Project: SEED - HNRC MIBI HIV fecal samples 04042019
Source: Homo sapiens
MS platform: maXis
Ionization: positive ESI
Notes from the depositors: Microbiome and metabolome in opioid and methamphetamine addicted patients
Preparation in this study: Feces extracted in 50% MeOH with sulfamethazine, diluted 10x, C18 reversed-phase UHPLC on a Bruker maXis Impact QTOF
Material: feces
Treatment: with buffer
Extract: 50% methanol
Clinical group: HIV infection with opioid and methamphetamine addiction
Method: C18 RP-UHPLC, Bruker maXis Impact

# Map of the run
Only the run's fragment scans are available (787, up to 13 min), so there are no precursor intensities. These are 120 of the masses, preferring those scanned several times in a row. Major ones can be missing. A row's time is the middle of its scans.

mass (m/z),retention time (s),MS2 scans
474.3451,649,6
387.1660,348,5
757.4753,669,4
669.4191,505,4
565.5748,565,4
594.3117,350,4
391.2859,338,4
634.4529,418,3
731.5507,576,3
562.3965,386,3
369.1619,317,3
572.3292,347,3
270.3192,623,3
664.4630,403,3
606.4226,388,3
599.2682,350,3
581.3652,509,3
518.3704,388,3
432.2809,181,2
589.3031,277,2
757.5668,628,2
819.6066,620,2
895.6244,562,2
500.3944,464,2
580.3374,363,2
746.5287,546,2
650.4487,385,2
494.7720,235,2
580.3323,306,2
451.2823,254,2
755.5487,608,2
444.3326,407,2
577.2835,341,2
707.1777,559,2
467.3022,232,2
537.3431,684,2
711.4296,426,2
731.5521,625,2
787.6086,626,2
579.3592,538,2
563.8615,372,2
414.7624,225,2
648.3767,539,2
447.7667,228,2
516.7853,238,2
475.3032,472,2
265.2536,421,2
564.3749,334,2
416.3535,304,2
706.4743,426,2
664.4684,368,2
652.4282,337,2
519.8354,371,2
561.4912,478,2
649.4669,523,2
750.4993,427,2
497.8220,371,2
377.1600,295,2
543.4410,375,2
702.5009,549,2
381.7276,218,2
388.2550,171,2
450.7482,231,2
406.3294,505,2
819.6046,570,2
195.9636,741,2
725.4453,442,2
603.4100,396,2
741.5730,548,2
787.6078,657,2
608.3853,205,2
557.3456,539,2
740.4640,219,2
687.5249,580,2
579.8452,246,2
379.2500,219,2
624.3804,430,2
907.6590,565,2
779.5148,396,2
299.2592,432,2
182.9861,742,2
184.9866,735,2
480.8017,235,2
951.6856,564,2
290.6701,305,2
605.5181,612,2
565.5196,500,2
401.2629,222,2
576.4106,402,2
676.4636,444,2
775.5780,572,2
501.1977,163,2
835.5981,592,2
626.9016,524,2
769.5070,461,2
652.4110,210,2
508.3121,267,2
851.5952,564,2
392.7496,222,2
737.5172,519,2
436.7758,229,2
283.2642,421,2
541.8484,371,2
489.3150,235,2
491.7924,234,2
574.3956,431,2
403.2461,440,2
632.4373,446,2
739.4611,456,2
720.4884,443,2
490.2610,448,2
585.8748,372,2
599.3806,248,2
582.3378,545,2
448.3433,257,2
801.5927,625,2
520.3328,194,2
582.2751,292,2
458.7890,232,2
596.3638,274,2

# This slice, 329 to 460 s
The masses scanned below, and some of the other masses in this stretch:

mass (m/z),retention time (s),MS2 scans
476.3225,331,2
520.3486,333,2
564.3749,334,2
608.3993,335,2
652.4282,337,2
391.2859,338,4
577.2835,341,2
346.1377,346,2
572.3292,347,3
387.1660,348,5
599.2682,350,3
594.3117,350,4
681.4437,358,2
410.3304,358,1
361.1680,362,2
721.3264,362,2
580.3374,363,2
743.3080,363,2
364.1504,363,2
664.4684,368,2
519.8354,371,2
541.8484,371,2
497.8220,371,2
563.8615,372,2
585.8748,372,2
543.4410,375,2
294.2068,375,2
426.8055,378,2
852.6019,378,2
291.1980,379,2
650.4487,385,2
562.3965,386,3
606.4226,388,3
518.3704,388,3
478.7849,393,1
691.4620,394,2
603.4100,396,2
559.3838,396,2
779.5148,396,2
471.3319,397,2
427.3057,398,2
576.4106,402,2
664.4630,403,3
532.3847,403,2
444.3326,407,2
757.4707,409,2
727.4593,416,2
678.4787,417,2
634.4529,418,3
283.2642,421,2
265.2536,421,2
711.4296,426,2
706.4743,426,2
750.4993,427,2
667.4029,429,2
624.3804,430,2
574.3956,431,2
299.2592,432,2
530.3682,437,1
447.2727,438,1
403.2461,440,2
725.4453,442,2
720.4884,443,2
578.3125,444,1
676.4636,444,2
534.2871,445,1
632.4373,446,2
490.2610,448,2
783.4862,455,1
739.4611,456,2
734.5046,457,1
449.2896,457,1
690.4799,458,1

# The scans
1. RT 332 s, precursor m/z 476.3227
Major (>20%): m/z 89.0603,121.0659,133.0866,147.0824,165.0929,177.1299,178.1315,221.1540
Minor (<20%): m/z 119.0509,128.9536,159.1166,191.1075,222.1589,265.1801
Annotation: Likely formula C24H42O8 ([M+NH4]+, ion C24H46NO8+). Class: Benzene and substituted derivatives.
Possible structures for C24H42O8 [M+NH4]+ (probability):
- 0.20 CC(C)(C)c1ccc(OCCOCCOCCOCCOCCOCCOCCO)cc1 (in silico)
- 0.80 not listed
Fragment ions:
- 89.0603: C4H9O2+
- 119.0509: C8H7O+
- 121.0659: C8H9O+
- 147.0824: C10H11O+
- 159.1166: C12H15+
- 165.0929: C10H13O2+
- 177.1299: C12H17O+
- 191.1075: C12H15O2+
- 221.1540: C14H21O2+

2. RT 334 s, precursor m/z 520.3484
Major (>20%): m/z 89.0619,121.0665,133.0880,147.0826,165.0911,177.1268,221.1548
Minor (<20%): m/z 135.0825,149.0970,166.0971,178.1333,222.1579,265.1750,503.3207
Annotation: Likely formula C26H46O9 ([M+NH4]+, ion C26H50NO9+).
Possible structures for C26H46O9 [M+NH4]+ (probability):
- 0.13 CC(C)(C)c1ccc(OCCOCCOCCOCCOCCOCCOCCOCCO)cc1 (in silico)
- 0.87 not listed
Fragment ions:
- 89.0619: C4H9O2+
- 121.0665: C8H9O+
- 135.0825: C9H11O+
- 147.0826: C10H11O+
- 149.0970: C10H13O+
- 165.0911: C10H13O2+
- 221.1548: C14H21O2+
- 503.3207: C26H47O9+ (NH3 lost)

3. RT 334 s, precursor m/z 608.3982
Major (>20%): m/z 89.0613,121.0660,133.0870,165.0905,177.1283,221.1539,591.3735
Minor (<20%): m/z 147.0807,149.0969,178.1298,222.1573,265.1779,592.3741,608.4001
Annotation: Likely formula C30H54O11 ([M+NH4]+, ion C30H58NO11+). Class: Benzene and substituted derivatives.
Possible structures for C30H54O11 [M+NH4]+ (probability):
- 0.20 CC(C)(C)c1ccc(OCCOCCOCCOCCOCCOCCOCCOCCOCCOCCO)cc1 (in silico)
- 0.06 CCCCc1ccc(OCCOCCOCCOCCOCCOCCOCCOCCOCCOCCO)cc1
- 0.74 not listed
Fragment ions:
- 89.0613: C4H9O2+
- 121.0660: C8H9O+
- 147.0807: C10H11O+
- 149.0969: C10H13O+
- 165.0905: C10H13O2+
- 177.1283: C12H17O+
- 221.1539: C14H21O2+
- 591.3735: C30H55O11+ (NH3 lost)
- 592.3741: C29H54NO11+ (CH4 lost)
- 608.4001: C30H58NO11+ (precursor)

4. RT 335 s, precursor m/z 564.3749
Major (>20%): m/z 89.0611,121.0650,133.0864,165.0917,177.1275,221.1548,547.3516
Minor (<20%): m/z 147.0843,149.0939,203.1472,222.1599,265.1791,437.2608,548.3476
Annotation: Likely formula C28H50O10 ([M+NH4]+, ion C28H54NO10+). Class: Benzene and substituted derivatives.
Possible structures for C28H50O10 [M+NH4]+ (probability):
- 0.19 CC(C)(C)c1ccc(OCCOCCOCCOCCOCCOCCOCCOCCOCCO)cc1 (in silico)
- 0.81 not listed
Fragment ions:
- 89.0611: C4H9O2+
- 121.0650: C8H9O+
- 165.0917: C10H13O2+
- 177.1275: C12H17O+
- 221.1548: C14H21O2+
- 265.1791: C16H25O3+
- 547.3516: C28H51O10+ (NH3 lost)
- 548.3476: C27H50NO10+ (CH4 lost)

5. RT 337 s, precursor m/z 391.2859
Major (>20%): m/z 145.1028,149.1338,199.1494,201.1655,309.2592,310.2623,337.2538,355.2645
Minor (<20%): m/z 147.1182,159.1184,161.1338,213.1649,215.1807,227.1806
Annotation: [M+H]+, C24H38O4, CC(CCC(=O)O)C1CCC2C3CCC4CC(O)CCC4(C)C3CC(=O)C12C, 12-Ketolithocholic acid [level 2]. (Lipids and lipid-like molecules / Steroids and steroid derivatives).
Fragment ions:
- 145.1028: C11H13+
- 147.1182: C11H15+
- 149.1338: C11H17+
- 159.1184: C12H15+
- 161.1338: C12H17+
- 199.1494: C15H19+
- 201.1655: C15H21+
- 213.1649: C16H21+
- 215.1807: C16H23+
- 227.1806: C17H23+
- 309.2592: C23H33+
- 337.2538: C24H33O+ (3 H2O lost)
- 355.2645: C24H35O2+ (2 H2O lost)

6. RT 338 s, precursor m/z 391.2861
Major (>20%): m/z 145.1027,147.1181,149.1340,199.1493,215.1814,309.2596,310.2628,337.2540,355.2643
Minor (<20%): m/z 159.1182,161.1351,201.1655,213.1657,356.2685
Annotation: Neutral formula C24H38O4 ([M+H]+); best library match 12-Ketolithocholic acid, SMILES CC(CCC(=O)O)C1CCC2C3CCC4CC(O)CCC4(C)C3CC(=O)C12C. Compound class: Lipids and lipid-like molecules / Steroids and steroid derivatives.
Fragment ions:
- 145.1027: C11H13+
- 147.1181: C11H15+
- 149.1340: C11H17+
- 159.1182: C12H15+
- 161.1351: C12H17+
- 199.1493: C15H19+
- 201.1655: C15H21+
- 213.1657: C16H21+
- 215.1814: C16H23+
- 309.2596: C23H33+
- 337.2540: C24H33O+ (3 H2O lost)
- 355.2643: C24H35O2+ (2 H2O lost)

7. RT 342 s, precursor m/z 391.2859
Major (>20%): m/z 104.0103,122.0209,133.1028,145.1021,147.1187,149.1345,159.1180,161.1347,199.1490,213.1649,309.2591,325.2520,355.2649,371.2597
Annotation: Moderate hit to 12-Ketolithocholic acid, CC(CCC(=O)O)C1CCC2C3CCC4CC(O)CCC4(C)C3CC(=O)C12C; C24H38O4 as [M+H]+. The formula is firmer than the structure. (Lipids and lipid-like molecules / Steroids and steroid derivatives).
Fragment ions:
- 145.1021: C11H13+
- 147.1187: C11H15+
- 149.1345: C11H17+
- 159.1180: C12H15+
- 161.1347: C12H17+
- 199.1490: C15H19+
- 213.1649: C16H21+
- 309.2591: C23H33+
- 355.2649: C24H35O2+ (2 H2O lost)

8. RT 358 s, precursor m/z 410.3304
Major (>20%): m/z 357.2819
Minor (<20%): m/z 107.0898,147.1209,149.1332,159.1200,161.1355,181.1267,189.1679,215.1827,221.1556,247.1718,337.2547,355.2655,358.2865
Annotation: Likely Deoxycholic acid, CC(CCC(=O)O)C1CCC2C3CCC4CC(O)CCC4(C)C3CC(O)C12C or a close isomer (C24H40O4, [M+NH4]+). Class: Steroids and steroid derivatives. This scan alone may not settle the call.
Possible structures for C24H40O4 [M+NH4]+ (probability):
- 0.43 Deoxycholic acid, CC(CCC(=O)O)C1CCC2C3CCC4CC(O)CCC4(C)C3CC(O)C12C
- 0.07 CC(CCC(=O)O)C1CCC2C3CCC4CCC(O)C(O)C4(C)C3CCC12C
- 0.06 11beta,12beta-Dihydroxy-5beta-cholan-24-oic Acid, CC(CCC(=O)O)C1CCC2C3CCC4CCCCC4(C)C3C(O)C(O)C12C
- 0.05 CC(CCC(=O)O)C1CCC2C1C(C)CC1C2C(O)CC2CC(O)CCC21C
- 0.05 CC(CCC(=O)O)C1CCC2C3CCC4CC(O)CCC4(C)C3C(O)CC12C
- 0.34 not listed
Fragment ions:
- 149.1332: C11H17+
- 215.1827: C16H23+
- 221.1556: C14H21O2+
- 357.2819: C24H37O2+ (2 H2O + NH3 lost)

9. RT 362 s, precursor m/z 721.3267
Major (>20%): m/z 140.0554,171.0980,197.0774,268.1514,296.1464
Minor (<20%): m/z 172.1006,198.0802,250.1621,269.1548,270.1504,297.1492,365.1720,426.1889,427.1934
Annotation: [M+H]+, C37H48N6O5S2, CC(C)c1nc(CN(C)C(=O)NC(C(=O)NC(Cc2ccccc2)CC(O)C(Cc2ccccc2)NC(=O)OCc2cncs2)C(C)C)cs1, Ritonavir [level 2]. (Organic acids and derivatives > Carboxylic acids and derivatives).
Fragment ions:
- 171.0980: C8H15N2S+ (*N(C)Cc1csc(C(C)C)n1)

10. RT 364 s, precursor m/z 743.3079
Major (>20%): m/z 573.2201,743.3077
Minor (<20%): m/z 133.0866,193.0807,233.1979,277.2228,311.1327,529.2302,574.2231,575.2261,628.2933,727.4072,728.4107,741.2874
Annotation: Elutes with scan 9, and the two masses fit one molecule, C37H48N6O5S2, as [M+H]+ there and [M+Na]+ here. C37H48N6O5S2, [M+Na]+: Ritonavir or an isomer (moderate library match). s1cncc1COC(=O)NC(Cc1ccccc1)C(O)CC(Cc1ccccc1)NC(=O)C(NC(=O)N(C)Cc1csc(C(C)C)n1)C(C)C. Class: Carboxylic acids and derivatives.

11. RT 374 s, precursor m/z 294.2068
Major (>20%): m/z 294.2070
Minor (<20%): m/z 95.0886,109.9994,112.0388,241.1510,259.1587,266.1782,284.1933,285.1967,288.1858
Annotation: Likely N-Dodecanoyl-N-methylglycine, CCCCCCCCCCCC(=O)N(C)CC(=O)O or a close isomer (C15H29NO3, [M+Na]+).

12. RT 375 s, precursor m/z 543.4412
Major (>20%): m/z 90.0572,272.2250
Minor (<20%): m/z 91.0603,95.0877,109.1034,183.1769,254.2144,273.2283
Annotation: Comes out with scan 11, and the two masses fit one molecule, C15H29NO3, as [M+Na]+ there and [2M+H]+ here. So this ion is probably C30H59N2O6+.
Fragment ions:
- 90.0572: C3H8NO2+
- 183.1769: C12H23O+
- 272.2250: C15H30NO3+

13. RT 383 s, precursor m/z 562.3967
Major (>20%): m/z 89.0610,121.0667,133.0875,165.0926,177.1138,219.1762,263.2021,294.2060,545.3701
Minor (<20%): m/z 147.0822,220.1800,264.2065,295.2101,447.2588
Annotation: Likely formula C29H52O9 ([M+NH4]+, ion C29H56NO9+). Class: Benzene and substituted derivatives.
Fragment ions:
- 89.0610: C4H9O2+
- 121.0667: C8H9O+
- 147.0822: C10H11O+
- 165.0926: C10H13O2+
- 177.1138: C8H17O4+
- 219.1762: C15H23O+
- 263.2021: C17H27O2+
- 447.2588: C22H39O9+
- 545.3701: C29H53O9+ (NH3 lost)

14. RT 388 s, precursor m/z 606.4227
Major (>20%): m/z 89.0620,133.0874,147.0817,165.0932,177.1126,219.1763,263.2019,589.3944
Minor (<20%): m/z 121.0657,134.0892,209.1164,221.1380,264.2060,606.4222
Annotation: Likely formula C31H56O10 ([M+NH4]+, ion C31H60NO10+).
Possible structures for C31H56O10 [M+NH4]+ (probability):
- 0.11 CCCCCCCc1ccc(OCCOCCOCCOCCOCCOCCOCCOCCOCCO)cc1 (in silico)
- 0.06 CC(C)CC(C)(C)c1ccc(OCCOCCOCCOCCOCCOCCOCCOCCOCCO)cc1 (in silico)
- 0.83 not listed
Fragment ions:
- 89.0620: C4H9O2+
- 121.0657: C8H9O+
- 147.0817: C10H11O+
- 165.0932: C10H13O2+
- 177.1126: C8H17O4+
- 219.1763: C15H23O+
- 221.1380: C10H21O5+
- 263.2019: C17H27O2+
- 589.3944: C31H57O10+ (NH3 lost)
- 606.4222: C31H60NO10+ (precursor)

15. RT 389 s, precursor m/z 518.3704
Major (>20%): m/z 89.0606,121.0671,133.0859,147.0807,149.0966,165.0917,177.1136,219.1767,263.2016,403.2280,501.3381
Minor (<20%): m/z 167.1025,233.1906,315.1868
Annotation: Likely formula C27H48O8 ([M+NH4]+, ion C27H52NO8+). Class: Benzene and substituted derivatives.
Fragment ions:
- 121.0671: C8H9O+
- 147.0807: C10H11O+
- 149.0966: C10H13O+
- 165.0917: C10H13O2+
- 219.1767: C15H23O+
- 233.1906: C16H25O+
- 263.2016: C17H27O2+

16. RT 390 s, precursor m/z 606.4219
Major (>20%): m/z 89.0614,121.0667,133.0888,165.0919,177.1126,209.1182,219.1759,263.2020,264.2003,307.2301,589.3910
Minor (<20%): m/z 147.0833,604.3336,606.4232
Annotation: Ion formula C31H60NO10+; adduct and structure open. Class: Phenol ethers.
Fragment ions:
- 89.0614: C4H9O2+
- 121.0667: C8H9O+
- 165.0919: C10H13O2+
- 177.1126: C8H17O4+
- 209.1182: C12H17O3+
- 219.1759: C15H23O+
- 263.2020: C17H27O2+
- 264.2003: C16H26NO2+
- 307.2301: C19H31O3+
- 606.4232: C31H60NO10+ (precursor)

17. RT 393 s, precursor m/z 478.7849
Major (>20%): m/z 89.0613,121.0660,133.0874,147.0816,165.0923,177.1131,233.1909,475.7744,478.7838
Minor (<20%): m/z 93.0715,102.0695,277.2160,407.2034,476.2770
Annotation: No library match. No formula scored well. Low-mass fragments fit 93.0715 C7H9+, 89.0613 C4H9O2+.

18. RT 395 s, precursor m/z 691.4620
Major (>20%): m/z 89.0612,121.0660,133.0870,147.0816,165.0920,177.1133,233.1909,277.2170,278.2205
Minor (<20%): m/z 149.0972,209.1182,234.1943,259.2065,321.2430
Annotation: Ion formula C36H67O12+; adduct and structure open.
Fragment ions:
- 89.0612: C4H9O2+
- 121.0660: C8H9O+
- 147.0816: C10H11O+
- 149.0972: C10H13O+
- 165.0920: C10H13O2+
- 177.1133: C8H17O4+
- 209.1182: C12H17O3+
- 233.1909: C16H25O+
- 259.2065: C18H27O+
- 277.2170: C18H29O2+
- 321.2430: C20H33O3+

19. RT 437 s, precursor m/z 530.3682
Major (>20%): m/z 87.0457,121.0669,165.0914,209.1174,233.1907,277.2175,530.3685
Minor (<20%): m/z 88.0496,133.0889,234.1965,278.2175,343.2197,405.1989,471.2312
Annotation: Likely formula C28H48O8 ([M+NH4]+, ion C28H52NO8+).
Possible structures for C28H48O8 [M+NH4]+ (probability):
- 0.27 CCCCCCCCc1ccc(OCCOCCOCCOCCOCCOCCOC(C)=O)cc1
- 0.73 not listed
Fragment ions:
- 87.0457: C4H7O2+
- 121.0669: C8H9O+
- 165.0914: C10H13O2+
- 209.1174: C12H17O3+
- 233.1907: C16H25O+
- 277.2175: C18H29O2+
- 530.3685: C28H52NO8+ (precursor)

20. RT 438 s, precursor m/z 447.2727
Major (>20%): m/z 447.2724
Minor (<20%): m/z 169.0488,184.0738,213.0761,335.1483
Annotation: Likely formula C24H40O6 ([M+Na]+, ion C24H40NaO6+).
Fragment ions:
- 169.0488: C6H10NaO4+
- 335.1483: C16H24NaO6+
- 447.2724: C24H40NaO6+ (precursor)

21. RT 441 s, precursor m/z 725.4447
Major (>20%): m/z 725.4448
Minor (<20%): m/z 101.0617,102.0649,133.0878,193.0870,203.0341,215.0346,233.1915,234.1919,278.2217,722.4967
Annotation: Ion formula probably C43H67O5P2+. This scan alone may not settle the call.

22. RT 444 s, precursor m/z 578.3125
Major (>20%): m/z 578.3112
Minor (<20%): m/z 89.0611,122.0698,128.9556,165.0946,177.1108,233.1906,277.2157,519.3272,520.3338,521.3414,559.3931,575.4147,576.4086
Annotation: Ion formula probably C29H49NNaO7S+. This ion alone may not settle the call.

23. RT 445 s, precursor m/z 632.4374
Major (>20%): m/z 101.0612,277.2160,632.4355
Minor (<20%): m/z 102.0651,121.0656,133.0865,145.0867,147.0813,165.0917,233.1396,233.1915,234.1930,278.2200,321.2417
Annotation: Likely formula C33H58O10 ([M+NH4]+, ion C33H62NO10+).
Possible structures for C33H58O10 [M+NH4]+ (probability):
- 0.08 CCC(=O)OCCOCCOCCOCCOCCOCCOCCOCCOc1ccc(C(C)(C)CC(C)(C)C)cc1 (in silico)
- 0.03 CCCCCCCCc1ccc(OCCOCCOCCOCCOCCOCCOCCOCCC(=O)OCC)cc1
- 0.89 not listed
Fragment ions:
- 101.0612: C5H9O2+
- 121.0656: C8H9O+
- 147.0813: C10H11O+
- 165.0917: C10H13O2+
- 233.1396: C11H21O5+
- 233.1915: C16H25O+
- 277.2160: C18H29O2+
- 632.4355: C33H62NO10+ (precursor)

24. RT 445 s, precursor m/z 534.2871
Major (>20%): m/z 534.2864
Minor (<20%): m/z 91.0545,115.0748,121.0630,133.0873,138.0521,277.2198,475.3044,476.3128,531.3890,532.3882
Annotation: Ion formula probably C27H45NNaO6S+. This scan alone may not settle the call.
Fragment ions:
- 91.0545: C7H7+
- 115.0748: C6H11O2+
- 121.0630: C6H10NaO+
- 138.0521: C5H9NNaO2+
- 475.3044: C26H44NaO6+ (CHNS lost)
- 534.2864: C27H45NNaO6S+ (precursor)

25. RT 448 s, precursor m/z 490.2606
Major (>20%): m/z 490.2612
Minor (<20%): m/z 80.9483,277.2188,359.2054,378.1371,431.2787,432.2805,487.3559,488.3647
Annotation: Ion formula probably C25H41NNaO5S+. This ion alone may not settle the call.

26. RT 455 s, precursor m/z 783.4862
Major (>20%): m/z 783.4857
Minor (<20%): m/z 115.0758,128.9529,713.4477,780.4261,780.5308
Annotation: Ion formula C40H72NaO13+; adduct and structure open. This ion alone may not settle the call.

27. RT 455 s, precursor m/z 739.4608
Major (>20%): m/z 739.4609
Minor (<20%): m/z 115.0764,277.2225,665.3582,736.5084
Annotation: [M+Na]+ of C38H68O12; best candidate, uncertain: CCCCCCCCc1ccc(OCCOCCOCCOCCOCCOCCOCCOCCOCCOCCOC(=O)CCC)cc1. This ion alone may not settle the call.
Fragment ions:
- 115.0764: C6H11O2+
- 739.4609: C38H68NaO12+ (precursor)

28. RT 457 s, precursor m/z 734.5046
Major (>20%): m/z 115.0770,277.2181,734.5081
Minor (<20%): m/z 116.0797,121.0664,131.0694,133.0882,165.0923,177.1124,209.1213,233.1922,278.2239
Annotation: Comes out with scan 27, and the two masses fit one molecule, C38H68O12, as [M+Na]+ there and [M+NH4]+ here. [M+NH4]+ of C38H68O12; best candidate, uncertain: CCCCCCCCc1ccc(OCCOCCOCCOCCOCCOCCOCCOCCOCCOCCOC(=O)CCC)cc1. Class: Phenol ethers.
Possible structures (probability):
- 0.60 CCCCCCCCc1ccc(OCCOCCOCCOCCOCCOCCOCCOCCOCCOCCOC(=O)CCC)cc1 as [M+NH4]+
- 0.05 C=COCCOCCOCCOCCOCCOCCOCCOCCOCCOCCOCCOc1ccc(CCCCCCCC)cc1 as [M+NH4]+
- 0.04 CCCCCCCCc1ccc(OCCOCCOCCOCCOCCOCCOCCOCCOCCOCCOCCOCCN)cc1 as [M+H]+
- 0.03 CCCC(=O)OCCOCCOCCOCCOCCOCCOCCOCCOCCOCCOc1ccc(C(C)(C)CC(C)(C)C)cc1 as [M+NH4]+ (in silico)
- 0.28 not listed
Fragment ions:
- 115.0770: C6H11O2+
- 121.0664: C8H9O+
- 165.0923: C10H13O2+
- 177.1124: C8H17O4+
- 233.1922: C16H25O+
- 277.2181: C18H29O2+
- 734.5081: C38H72NO12+ (precursor)

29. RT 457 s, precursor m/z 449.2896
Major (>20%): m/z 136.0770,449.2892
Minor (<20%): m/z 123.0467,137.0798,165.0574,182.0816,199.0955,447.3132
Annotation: Ion formula probably C24H42NaO6+. This ion alone may not settle the call.

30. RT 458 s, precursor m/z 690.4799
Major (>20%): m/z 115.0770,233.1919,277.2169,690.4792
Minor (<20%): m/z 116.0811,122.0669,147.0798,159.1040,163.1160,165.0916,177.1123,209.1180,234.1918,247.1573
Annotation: [M+NH4]+ of C36H64O11; best candidate, uncertain: CCCCCCCCc1ccc(OCCOCCOCCOCCOCCOCCOCCOCCOCCOC(=O)CCC)cc1. This scan alone may not settle the call.
Possible structures (probability):
- 0.56 CCCCCCCCc1ccc(OCCOCCOCCOCCOCCOCCOCCOCCOCCOC(=O)CCC)cc1 as [M+NH4]+
- 0.06 C=COCCOCCOCCOCCOCCOCCOCCOCCOCCOCCOc1ccc(CCCCCCCC)cc1 as [M+NH4]+
- 0.04 CCCCCCCCc1ccc(OCCOCCOCCOCCOCCOCCOCCOCCOCCOCCOCCN)cc1 as [M+H]+
- 0.34 not listed
Fragment ions:
- 115.0770: C6H11O2+
- 147.0798: C10H11O+
- 159.1040: C8H15O3+
- 165.0916: C10H13O2+
- 177.1123: C8H17O4+
- 209.1180: C12H17O3+
- 233.1919: C16H25O+
- 247.1573: C12H23O5+
- 277.2169: C18H29O2+
- 690.4792: C36H68NO11+ (precursor)

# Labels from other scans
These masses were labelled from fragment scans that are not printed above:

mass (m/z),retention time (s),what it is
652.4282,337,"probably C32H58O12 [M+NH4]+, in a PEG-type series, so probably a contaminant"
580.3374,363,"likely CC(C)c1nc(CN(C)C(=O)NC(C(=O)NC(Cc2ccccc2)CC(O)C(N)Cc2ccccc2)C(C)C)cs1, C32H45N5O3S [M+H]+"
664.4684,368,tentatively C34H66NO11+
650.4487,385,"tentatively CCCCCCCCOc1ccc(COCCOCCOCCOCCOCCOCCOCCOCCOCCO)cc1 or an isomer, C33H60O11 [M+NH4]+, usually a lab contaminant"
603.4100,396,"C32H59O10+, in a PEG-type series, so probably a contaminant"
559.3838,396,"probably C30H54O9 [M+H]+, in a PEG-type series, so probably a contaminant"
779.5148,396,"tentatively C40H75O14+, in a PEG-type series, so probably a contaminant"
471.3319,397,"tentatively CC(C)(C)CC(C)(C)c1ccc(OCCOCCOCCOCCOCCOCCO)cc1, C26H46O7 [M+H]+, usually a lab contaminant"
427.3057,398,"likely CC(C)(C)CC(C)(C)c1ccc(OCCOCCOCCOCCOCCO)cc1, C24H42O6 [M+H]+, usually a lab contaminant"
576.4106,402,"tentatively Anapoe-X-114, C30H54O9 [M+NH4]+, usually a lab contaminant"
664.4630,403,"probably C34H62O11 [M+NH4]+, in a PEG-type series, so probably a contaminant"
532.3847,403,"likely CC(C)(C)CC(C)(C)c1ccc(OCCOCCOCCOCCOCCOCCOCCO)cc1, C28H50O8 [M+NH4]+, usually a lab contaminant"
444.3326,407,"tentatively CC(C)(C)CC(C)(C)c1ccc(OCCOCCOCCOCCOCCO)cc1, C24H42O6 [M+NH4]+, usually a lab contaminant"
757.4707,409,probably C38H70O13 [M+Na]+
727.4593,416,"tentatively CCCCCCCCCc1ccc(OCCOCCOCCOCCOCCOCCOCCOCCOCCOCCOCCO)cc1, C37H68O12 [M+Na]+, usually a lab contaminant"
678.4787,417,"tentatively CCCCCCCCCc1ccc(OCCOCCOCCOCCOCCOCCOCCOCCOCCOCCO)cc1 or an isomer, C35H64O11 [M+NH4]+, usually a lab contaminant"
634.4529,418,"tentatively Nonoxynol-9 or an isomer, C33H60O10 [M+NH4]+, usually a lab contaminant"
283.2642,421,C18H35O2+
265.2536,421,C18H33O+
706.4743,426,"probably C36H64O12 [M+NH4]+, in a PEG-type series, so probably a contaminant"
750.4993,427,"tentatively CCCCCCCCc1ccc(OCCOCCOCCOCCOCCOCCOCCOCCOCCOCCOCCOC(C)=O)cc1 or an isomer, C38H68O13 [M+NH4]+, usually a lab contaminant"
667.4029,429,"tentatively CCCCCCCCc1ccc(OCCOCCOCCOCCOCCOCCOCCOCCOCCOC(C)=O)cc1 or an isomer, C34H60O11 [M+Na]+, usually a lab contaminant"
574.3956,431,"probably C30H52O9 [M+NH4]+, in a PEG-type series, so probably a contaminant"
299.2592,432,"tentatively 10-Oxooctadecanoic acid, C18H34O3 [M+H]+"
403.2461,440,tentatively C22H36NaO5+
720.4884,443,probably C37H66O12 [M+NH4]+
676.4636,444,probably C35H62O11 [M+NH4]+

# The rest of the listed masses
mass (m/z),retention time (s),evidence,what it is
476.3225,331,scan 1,"probably C24H42O8 [M+NH4]+, in a PEG-type series, so probably a contaminant"
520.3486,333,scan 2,"probably C26H46O9 [M+NH4]+, in a PEG-type series, so probably a contaminant"
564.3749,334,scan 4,"probably C28H50O10 [M+NH4]+, in a PEG-type series, so probably a contaminant"
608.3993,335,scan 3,"probably C30H54O11 [M+NH4]+, in a PEG-type series, so probably a contaminant"
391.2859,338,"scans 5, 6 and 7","putatively 12-Ketolithocholic acid, C24H38O4 [M+H]+"
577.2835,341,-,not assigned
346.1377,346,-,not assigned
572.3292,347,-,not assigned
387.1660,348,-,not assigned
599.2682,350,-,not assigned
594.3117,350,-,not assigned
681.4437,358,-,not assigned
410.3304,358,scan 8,"likely Deoxycholic acid or an isomer, C24H40O4 [M+NH4]+"
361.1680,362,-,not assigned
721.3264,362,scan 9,"putatively Ritonavir, C37H48N6O5S2 [M+H]+"
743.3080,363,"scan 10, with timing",probably [M+Na]+ of the molecule that gives 721.3264 (putatively Ritonavir)
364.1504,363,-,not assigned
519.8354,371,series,"likely an ethoxylated polymer, in a series 44.026 Da apart in neutral mass"
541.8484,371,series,"likely an ethoxylated polymer, in a series 44.026 Da apart in neutral mass"
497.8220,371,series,"likely an ethoxylated polymer, in a series 44.026 Da apart in neutral mass"
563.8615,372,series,"likely an ethoxylated polymer, in a series 44.026 Da apart in neutral mass"
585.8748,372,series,"likely an ethoxylated polymer, in a series 44.026 Da apart in neutral mass"
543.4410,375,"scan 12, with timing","probably [2M+H]+ of the molecule that gives 294.2068 (likely N-Dodecanoyl-N-methylglycine or an isomer), usually a lab contaminant"
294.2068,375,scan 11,"likely N-Dodecanoyl-N-methylglycine or an isomer, C15H29NO3 [M+Na]+, usually a lab contaminant"
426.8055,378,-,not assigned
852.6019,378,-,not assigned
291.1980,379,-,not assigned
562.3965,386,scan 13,"probably C29H52O9 [M+NH4]+, in a PEG-type series, so probably a contaminant"
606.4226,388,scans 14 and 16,"probably C31H56O10 [M+NH4]+, in a PEG-type series, so probably a contaminant"
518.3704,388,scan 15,"probably C27H48O8 [M+NH4]+, in a PEG-type series, so probably a contaminant"
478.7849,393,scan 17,not assigned
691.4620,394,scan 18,"C36H67O12+, in a PEG-type series, so probably a contaminant"
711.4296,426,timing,"probably [M+Na]+ of the molecule that gives 706.4743 (C36H64O12), in a PEG-type series, so probably a contaminant"
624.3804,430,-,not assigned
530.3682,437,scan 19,"probably C28H48O8 [M+NH4]+, in a PEG-type series, so probably a contaminant"
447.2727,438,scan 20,probably C24H40O6 [M+Na]+
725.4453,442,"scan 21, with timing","tentatively C43H67O5P2+, though it may just be [M+Na]+ of the molecule that gives 720.4884 (C37H66O12)"
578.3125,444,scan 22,tentatively C29H49NNaO7S+
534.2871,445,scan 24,tentatively C27H45NNaO6S+
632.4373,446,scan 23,probably C33H58O10 [M+NH4]+
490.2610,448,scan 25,tentatively C25H41NNaO5S+
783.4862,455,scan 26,"probably C40H72NaO13+, in a PEG-type series, so probably a contaminant"
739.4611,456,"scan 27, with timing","probably [M+Na]+ of the molecule that gives 734.5046 (C38H68O12), usually a lab contaminant"
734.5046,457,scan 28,"tentatively CCCCCCCCc1ccc(OCCOCCOCCOCCOCCOCCOCCOCCOCCOCCOC(=O)CCC)cc1, C38H68O12 [M+NH4]+, usually a lab contaminant"
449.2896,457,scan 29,tentatively C24H42NaO6+
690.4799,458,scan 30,"tentatively CCCCCCCCc1ccc(OCCOCCOCCOCCOCCOCCOCCOCCOCCOC(=O)CCC)cc1, C36H64O11 [M+NH4]+, usually a lab contaminant"

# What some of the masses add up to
- At 362 s, 2 masses probably come from one molecule, putatively Ritonavir (C37H48N6O5S2): 721.3264 [M+H]+ and 743.3080 [M+Na]+.
- At 375 s, 2 masses probably come from one molecule, likely N-Dodecanoyl-N-methylglycine or an isomer (C15H29NO3), usually a lab contaminant: 294.2068 [M+Na]+ and 543.4410 [2M+H]+.
- At 426 s, 2 masses probably come from one molecule, C36H64O12, in a PEG-type series, so probably a contaminant: 706.4743 [M+NH4]+ and 711.4296 [M+Na]+.
- At 457 s, 2 masses probably come from one molecule, tentatively CCCCCCCCc1ccc(OCCOCCOCCOCCOCCOCCOCCOCCOCCOCCOC(=O)CCC)cc1 (C38H68O12), usually a lab contaminant: 734.5046 [M+NH4]+ and 739.4611 [M+Na]+.